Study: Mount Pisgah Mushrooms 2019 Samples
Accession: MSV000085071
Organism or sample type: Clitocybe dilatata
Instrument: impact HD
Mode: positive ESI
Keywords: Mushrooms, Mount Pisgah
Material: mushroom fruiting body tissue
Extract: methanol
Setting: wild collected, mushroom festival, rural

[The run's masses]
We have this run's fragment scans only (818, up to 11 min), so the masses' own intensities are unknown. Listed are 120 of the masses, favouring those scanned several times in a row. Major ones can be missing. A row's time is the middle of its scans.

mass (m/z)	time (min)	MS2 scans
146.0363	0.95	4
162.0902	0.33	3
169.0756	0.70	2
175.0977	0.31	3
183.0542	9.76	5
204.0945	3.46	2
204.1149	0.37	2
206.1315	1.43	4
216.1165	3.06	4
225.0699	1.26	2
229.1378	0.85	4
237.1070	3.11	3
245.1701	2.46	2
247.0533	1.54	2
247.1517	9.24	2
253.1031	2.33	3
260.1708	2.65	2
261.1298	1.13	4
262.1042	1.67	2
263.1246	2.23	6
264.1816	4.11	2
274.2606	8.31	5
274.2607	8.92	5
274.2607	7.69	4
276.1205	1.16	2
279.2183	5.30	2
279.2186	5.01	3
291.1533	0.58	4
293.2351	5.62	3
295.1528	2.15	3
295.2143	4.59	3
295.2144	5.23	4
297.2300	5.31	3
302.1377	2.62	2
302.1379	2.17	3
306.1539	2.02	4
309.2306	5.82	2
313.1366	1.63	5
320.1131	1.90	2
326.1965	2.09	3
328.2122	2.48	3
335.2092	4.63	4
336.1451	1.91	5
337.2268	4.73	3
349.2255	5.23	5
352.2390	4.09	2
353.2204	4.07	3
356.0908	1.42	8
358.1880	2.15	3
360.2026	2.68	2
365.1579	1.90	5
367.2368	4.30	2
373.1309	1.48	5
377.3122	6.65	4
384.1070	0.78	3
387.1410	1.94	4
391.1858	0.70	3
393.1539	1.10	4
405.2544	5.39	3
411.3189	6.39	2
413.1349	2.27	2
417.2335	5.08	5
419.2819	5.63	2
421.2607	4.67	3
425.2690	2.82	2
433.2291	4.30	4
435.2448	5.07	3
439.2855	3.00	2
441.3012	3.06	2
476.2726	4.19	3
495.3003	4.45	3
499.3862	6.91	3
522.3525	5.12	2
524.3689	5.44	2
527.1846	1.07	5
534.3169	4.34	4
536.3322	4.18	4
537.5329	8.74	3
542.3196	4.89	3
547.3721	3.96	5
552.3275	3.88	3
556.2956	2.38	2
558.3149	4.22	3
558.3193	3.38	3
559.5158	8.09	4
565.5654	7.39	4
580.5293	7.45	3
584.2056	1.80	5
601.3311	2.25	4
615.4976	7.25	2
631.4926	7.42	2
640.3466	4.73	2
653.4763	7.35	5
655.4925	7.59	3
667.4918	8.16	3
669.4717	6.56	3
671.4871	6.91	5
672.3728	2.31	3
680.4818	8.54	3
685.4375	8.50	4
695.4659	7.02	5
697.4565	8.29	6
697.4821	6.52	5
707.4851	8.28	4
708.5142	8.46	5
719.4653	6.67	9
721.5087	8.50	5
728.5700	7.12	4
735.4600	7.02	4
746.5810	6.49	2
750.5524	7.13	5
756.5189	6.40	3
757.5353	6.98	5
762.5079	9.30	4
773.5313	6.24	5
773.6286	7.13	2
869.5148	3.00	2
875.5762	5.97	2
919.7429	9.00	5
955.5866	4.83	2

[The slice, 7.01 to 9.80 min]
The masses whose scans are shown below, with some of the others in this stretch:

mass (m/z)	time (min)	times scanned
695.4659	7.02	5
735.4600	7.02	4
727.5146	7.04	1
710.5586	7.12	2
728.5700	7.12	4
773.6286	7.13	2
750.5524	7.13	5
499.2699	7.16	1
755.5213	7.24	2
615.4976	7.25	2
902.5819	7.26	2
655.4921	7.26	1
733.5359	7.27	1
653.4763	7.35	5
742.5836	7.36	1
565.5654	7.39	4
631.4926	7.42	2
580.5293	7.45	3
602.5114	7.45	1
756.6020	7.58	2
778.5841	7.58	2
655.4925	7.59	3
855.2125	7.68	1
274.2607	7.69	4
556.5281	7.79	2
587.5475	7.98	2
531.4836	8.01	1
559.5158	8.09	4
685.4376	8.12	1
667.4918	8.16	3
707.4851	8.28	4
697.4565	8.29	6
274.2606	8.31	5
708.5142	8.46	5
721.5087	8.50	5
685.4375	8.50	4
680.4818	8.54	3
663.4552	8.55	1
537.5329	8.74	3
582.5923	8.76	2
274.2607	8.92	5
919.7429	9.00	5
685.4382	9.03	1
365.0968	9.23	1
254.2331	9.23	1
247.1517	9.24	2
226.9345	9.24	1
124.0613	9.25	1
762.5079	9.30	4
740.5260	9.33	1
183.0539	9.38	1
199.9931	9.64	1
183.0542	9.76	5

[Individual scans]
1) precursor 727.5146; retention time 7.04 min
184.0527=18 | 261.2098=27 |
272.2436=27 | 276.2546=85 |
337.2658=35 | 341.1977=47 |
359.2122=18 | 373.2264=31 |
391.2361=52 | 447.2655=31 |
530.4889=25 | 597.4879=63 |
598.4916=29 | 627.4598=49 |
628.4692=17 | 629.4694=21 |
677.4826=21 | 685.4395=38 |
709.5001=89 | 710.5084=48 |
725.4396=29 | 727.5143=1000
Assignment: Neutral losses: H2O to 709.5001.

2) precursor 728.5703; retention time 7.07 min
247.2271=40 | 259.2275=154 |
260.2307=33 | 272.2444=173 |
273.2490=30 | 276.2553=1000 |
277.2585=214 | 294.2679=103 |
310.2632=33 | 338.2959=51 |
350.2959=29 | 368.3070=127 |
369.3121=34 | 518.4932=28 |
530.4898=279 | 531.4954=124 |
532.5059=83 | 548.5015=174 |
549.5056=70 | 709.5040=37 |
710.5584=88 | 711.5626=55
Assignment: Best ion formula, uncertain: C41H78NO9+. This scan alone may not settle the call.

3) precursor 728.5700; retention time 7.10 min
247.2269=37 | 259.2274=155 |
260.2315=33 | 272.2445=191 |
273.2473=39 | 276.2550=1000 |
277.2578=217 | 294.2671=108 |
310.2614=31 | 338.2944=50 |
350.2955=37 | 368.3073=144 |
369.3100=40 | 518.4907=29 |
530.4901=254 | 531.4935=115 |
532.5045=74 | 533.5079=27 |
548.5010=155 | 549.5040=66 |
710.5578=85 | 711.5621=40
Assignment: Best ion formula, uncertain: C41H78NO9+. This scan alone may not settle the call.

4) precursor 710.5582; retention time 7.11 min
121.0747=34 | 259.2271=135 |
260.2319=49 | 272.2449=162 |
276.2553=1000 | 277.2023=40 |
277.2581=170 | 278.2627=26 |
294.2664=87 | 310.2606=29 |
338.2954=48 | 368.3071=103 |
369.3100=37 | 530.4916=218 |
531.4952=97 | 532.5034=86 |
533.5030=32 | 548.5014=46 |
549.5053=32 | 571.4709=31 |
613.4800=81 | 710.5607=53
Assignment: Best ion formula, uncertain: C41H76NO8+. This scan alone may not settle the call.

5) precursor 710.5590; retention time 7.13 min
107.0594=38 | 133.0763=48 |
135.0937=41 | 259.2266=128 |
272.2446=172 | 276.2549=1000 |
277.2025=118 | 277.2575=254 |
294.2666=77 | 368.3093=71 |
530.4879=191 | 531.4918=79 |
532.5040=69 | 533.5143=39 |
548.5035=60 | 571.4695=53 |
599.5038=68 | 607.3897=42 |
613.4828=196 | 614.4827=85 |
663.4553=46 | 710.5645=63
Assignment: Best ion formula, uncertain: C41H76NO8+. This scan alone may not settle the call.

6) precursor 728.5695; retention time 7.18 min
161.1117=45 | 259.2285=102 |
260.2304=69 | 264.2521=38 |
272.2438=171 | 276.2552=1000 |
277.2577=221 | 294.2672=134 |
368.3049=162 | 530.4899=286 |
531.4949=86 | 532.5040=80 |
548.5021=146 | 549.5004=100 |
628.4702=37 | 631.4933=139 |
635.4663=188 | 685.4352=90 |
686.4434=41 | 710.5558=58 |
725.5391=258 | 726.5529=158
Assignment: Best ion formula, uncertain: C41H78NO9+. This scan alone may not settle the call.

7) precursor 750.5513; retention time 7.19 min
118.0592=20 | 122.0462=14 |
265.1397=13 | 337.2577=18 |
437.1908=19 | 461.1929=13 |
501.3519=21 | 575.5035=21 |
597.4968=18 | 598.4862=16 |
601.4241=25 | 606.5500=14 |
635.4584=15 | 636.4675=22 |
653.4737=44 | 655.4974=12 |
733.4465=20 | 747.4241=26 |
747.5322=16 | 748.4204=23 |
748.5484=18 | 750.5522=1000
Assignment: Best ion formula, uncertain: C41H77NNaO9+. This scan alone may not settle the call.

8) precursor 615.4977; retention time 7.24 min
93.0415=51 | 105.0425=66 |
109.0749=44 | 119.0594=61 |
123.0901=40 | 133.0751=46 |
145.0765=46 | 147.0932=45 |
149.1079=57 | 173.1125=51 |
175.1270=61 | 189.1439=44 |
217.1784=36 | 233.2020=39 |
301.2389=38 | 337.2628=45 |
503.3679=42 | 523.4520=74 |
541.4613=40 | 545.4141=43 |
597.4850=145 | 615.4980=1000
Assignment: Neutral losses: H2O to 597.4850. By mass alone: 145.0765 C9H9N2+.

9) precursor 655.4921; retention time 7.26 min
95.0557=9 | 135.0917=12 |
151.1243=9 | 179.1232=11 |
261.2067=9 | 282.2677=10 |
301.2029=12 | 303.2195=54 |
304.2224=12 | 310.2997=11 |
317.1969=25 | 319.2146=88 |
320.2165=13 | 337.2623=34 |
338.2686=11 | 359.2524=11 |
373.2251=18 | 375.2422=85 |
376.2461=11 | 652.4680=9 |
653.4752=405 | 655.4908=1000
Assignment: No confident match or formula.

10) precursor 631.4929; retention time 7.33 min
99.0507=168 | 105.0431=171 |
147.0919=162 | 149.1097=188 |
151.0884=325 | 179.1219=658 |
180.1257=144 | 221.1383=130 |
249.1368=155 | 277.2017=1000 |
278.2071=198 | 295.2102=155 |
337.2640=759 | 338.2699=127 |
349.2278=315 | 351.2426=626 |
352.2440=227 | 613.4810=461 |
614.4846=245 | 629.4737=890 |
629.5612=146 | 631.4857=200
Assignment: Neutral losses: H2O to 613.4810. By mass alone: 147.0919 C9H11N2+.

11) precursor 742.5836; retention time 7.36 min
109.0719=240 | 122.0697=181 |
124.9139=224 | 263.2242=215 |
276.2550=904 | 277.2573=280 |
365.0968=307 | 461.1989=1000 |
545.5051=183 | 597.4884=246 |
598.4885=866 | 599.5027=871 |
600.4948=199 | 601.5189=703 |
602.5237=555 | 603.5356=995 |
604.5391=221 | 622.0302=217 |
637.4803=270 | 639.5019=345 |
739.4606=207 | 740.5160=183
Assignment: Best ion formula, uncertain: C42H80NO9+. This scan alone may not settle the call.

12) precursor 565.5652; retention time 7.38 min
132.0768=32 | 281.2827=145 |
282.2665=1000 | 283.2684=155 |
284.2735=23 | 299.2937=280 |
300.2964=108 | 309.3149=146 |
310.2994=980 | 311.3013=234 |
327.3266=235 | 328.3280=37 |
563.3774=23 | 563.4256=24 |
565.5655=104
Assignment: Candidate ion formulas, none certain: C36H73N2O2+, score 0.14.

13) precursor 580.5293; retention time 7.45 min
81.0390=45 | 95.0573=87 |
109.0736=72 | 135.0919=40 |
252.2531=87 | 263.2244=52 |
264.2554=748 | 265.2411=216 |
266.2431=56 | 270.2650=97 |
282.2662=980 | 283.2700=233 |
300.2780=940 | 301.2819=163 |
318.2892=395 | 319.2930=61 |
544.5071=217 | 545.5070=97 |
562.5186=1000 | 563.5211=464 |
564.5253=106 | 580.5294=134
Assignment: Neutral losses: H2O to 562.5186, 2 H2O to 544.5071.

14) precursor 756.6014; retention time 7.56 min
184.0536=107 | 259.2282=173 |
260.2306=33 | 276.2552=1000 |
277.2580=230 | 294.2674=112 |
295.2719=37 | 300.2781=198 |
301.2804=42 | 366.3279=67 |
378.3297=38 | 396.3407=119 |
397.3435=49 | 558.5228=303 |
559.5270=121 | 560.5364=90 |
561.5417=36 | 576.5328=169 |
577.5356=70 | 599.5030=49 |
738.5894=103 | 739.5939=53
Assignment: Best ion formula, uncertain: C43H82NO9+. This scan alone may not settle the call.

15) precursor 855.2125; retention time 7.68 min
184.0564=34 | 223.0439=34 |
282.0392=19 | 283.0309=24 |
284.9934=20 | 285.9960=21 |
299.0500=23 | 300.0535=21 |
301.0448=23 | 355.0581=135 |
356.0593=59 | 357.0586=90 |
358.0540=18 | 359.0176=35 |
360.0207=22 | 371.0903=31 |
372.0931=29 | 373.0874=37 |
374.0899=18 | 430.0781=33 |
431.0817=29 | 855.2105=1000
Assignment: Best ion formula, uncertain: C42H40NaO18+.
Fragment ions: 223.0439: C7H11O8+ | 283.0309: C8H11O11+ | 285.9960: C10H6O10+• | 355.0581: C20H12NaO5+ | 358.0540: C14H14O11+• | 855.2105: precursor

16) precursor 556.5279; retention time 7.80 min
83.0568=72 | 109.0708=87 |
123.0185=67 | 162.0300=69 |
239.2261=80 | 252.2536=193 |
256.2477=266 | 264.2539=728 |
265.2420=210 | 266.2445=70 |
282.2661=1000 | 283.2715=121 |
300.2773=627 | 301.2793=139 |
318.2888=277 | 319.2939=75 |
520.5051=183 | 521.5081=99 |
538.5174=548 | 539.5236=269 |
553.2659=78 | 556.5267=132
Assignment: Neutral losses: H2O to 538.5174, 2 H2O to 520.5051. By mass alone: 123.0185 C5H3N2O2+.

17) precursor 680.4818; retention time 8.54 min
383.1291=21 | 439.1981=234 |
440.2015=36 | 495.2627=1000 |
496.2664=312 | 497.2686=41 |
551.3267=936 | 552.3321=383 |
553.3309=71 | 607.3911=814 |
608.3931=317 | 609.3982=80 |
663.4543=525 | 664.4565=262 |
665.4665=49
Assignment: Best ion formula, uncertain: C42H67NO4P+.

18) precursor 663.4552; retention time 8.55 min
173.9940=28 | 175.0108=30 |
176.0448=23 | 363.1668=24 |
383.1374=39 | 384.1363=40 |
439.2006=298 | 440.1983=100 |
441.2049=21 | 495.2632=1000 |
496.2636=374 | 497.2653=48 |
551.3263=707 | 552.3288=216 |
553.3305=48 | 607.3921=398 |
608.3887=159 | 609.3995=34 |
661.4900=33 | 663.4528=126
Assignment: Tris(2,4-di-tert-butylphenyl)phosphate, C42H63O4P, [M+H]+, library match (level 2). SMILES CC(C)(C)c1ccc(OP(=O)(Oc2ccc(C(C)(C)C)cc2C(C)(C)C)Oc2ccc(C(C)(C)C)cc2C(C)(C)C)c(C(C)(C)C)c1. (Organic acids and derivatives > Organic phosphoric acids and derivatives).
Fragment ions: 495.2632: C30H40O4P+ | 551.3263: C34H48O4P+ | 607.3921: C38H56O4P+ (C4H8 lost) | 663.4528: precursor

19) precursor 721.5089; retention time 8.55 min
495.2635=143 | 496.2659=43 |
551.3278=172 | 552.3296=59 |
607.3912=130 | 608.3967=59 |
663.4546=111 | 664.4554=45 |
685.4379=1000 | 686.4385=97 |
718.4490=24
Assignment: Best ion formula, uncertain: C44H70N2O4P+. This ion alone may not settle the call. Much of the strong signal is not assigned to this ion.

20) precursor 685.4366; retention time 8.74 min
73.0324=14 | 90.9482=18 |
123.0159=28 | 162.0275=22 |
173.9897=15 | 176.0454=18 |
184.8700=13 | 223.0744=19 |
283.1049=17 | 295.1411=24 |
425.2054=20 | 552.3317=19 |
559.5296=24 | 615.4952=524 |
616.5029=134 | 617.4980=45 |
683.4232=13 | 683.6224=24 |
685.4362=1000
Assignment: Appears at about the same time as scan 18, and together they fit one molecule, C42H63O4P, as [M+H]+ there and [M+Na]+ here. That would make the ion C42H63NaO4P+.

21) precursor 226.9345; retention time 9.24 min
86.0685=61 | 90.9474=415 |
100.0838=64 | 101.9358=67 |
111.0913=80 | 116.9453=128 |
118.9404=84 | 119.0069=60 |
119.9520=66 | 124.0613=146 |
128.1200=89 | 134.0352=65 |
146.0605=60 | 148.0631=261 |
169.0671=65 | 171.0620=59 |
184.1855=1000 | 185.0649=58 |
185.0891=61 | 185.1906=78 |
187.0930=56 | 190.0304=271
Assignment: Likely inorganic or metal-containing ion. This scan alone may not settle the call.

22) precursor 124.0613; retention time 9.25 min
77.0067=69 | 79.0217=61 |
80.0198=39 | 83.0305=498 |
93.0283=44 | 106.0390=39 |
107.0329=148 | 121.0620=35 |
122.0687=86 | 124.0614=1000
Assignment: Best ion formula, uncertain: C3H10NO4+. This scan alone may not settle the call.

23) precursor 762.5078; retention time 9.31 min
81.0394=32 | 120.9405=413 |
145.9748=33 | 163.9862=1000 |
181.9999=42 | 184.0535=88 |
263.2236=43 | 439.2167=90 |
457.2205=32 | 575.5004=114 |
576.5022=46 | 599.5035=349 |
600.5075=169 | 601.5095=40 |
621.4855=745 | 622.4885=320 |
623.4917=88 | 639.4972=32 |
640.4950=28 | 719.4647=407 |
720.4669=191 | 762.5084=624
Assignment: Likely the lipid PE 36:4 (C41H74NO8P, [M+Na]+). This ion alone may not settle the call.
Fragment ions: 181.9999: C7H5NO3P+ | 719.4647: C39H69NaO8P+ (C2H5N lost) | 762.5084: precursor

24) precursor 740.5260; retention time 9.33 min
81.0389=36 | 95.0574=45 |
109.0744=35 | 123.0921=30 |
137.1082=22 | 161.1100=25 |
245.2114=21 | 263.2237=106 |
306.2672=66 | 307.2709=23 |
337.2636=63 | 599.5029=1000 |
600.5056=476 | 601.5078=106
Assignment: Appears at about the same time as scan 23, and together they fit one molecule, C41H74NO8P, as [M+Na]+ there and [M+H]+ here. Lipid: PE 36:4 (C41H74NO8P, [M+H]+).
Fragment ions: 263.2237: C17H29NO+• | 599.5029: C39H67O4+

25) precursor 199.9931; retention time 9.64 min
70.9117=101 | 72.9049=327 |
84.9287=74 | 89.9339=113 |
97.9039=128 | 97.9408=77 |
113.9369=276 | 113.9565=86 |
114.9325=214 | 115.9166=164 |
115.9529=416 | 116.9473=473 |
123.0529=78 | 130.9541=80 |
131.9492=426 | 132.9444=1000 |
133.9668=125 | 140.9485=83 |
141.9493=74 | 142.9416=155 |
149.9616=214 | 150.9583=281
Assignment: Likely inorganic or metal-containing ion.

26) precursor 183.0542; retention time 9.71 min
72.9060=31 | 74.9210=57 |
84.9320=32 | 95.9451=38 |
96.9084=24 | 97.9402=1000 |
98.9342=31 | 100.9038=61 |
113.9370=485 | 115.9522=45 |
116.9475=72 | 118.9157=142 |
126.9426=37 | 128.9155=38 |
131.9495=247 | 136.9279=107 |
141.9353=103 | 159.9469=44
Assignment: Likely inorganic or metal-containing ion.

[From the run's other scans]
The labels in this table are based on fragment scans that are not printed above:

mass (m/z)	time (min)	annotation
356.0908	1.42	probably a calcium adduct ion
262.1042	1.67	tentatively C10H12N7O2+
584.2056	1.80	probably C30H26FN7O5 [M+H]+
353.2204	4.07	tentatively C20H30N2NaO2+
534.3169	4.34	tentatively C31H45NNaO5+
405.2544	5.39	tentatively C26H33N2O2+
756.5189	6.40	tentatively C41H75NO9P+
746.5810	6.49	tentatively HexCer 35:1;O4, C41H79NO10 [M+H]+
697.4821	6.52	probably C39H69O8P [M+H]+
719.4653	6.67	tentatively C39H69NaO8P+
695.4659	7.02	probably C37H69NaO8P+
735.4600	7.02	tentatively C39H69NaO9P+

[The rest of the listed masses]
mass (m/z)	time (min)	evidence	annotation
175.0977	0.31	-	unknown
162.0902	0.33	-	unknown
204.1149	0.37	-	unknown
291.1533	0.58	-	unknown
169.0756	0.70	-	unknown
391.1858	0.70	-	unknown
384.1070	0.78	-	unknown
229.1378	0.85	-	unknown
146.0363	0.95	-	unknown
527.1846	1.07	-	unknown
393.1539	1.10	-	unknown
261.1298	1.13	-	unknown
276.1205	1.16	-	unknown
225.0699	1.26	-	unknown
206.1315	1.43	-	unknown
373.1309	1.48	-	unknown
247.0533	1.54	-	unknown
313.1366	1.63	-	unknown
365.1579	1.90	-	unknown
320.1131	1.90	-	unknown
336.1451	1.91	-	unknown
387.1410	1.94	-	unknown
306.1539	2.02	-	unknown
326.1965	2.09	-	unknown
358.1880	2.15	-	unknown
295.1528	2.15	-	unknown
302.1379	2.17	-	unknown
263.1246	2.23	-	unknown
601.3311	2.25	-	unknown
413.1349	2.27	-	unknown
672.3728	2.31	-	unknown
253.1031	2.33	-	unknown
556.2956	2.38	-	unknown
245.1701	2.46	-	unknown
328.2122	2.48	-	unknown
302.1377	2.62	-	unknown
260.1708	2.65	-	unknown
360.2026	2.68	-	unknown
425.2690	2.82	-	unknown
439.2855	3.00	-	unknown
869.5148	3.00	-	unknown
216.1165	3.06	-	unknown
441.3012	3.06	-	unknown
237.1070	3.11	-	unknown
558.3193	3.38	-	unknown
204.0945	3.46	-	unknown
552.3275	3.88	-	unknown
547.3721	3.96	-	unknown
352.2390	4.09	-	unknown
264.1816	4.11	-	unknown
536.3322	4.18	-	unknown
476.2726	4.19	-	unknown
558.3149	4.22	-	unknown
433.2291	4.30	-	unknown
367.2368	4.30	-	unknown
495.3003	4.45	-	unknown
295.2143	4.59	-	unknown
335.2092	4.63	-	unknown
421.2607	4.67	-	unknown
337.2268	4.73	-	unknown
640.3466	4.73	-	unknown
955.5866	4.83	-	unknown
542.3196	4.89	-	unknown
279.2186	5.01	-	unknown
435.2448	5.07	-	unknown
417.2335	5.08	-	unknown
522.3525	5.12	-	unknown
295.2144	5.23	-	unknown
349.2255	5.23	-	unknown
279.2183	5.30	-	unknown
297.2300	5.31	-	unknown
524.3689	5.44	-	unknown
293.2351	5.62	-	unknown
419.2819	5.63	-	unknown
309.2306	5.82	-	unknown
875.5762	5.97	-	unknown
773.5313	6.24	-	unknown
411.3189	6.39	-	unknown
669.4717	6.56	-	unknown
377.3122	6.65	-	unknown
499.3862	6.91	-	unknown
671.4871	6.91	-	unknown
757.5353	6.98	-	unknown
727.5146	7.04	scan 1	unknown
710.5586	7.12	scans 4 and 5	tentatively C41H76NO8+
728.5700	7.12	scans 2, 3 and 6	tentatively C41H78NO9+
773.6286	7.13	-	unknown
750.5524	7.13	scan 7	tentatively C41H77NNaO9+
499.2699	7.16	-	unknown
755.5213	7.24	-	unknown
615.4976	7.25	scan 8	unknown
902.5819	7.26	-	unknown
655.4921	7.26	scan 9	unknown
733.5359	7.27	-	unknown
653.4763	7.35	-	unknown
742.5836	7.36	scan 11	tentatively C42H80NO9+
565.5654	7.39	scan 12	unknown
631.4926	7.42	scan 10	unknown
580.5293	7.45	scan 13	unknown
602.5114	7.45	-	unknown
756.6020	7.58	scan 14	tentatively C43H82NO9+
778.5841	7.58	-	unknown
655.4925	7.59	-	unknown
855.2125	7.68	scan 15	tentatively C42H40NaO18+
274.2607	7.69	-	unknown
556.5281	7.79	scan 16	unknown
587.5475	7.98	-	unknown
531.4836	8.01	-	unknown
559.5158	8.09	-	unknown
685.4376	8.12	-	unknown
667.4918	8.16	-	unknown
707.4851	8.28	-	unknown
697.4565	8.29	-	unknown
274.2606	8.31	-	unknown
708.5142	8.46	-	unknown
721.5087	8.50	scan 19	tentatively C44H70N2O4P+ (the spectrum may be mixed)
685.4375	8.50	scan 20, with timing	probably [M+Na]+ of the molecule that gives 663.4552 (putatively Tris(2,4-di-tert-butylphenyl)phosphate), usually a lab contaminant
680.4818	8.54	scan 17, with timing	probably [M+NH4]+ of the molecule that gives 663.4552 (putatively Tris(2,4-di-tert-butylphenyl)phosphate), usually a lab contaminant
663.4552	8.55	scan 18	putatively Tris(2,4-di-tert-butylphenyl)phosphate, C42H63O4P [M+H]+, usually a lab contaminant
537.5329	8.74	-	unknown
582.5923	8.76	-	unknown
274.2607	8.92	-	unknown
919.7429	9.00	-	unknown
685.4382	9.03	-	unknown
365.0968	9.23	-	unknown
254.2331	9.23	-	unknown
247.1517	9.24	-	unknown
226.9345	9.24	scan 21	probably an inorganic or metal-containing ion
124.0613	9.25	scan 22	tentatively C3H10NO4+
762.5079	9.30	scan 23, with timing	probably [M+Na]+ of the molecule that gives 740.5260 (PE 36:4)
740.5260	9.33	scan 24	PE 36:4, C41H74NO8P [M+H]+
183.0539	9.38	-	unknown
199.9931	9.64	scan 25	probably an inorganic or metal-containing ion
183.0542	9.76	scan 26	probably an inorganic or metal-containing ion

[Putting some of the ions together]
- At 8.55 min, 3 masses probably come from one molecule, putatively Tris(2,4-di-tert-butylphenyl)phosphate (C42H63O4P), usually a lab contaminant: 663.4552 [M+H]+, 685.4375 [M+Na]+ and 680.4818 [M+NH4]+.
- At 9.33 min, 2 masses probably come from one molecule, PE 36:4 (C41H74NO8P): 740.5260 [M+H]+ and 762.5079 [M+Na]+.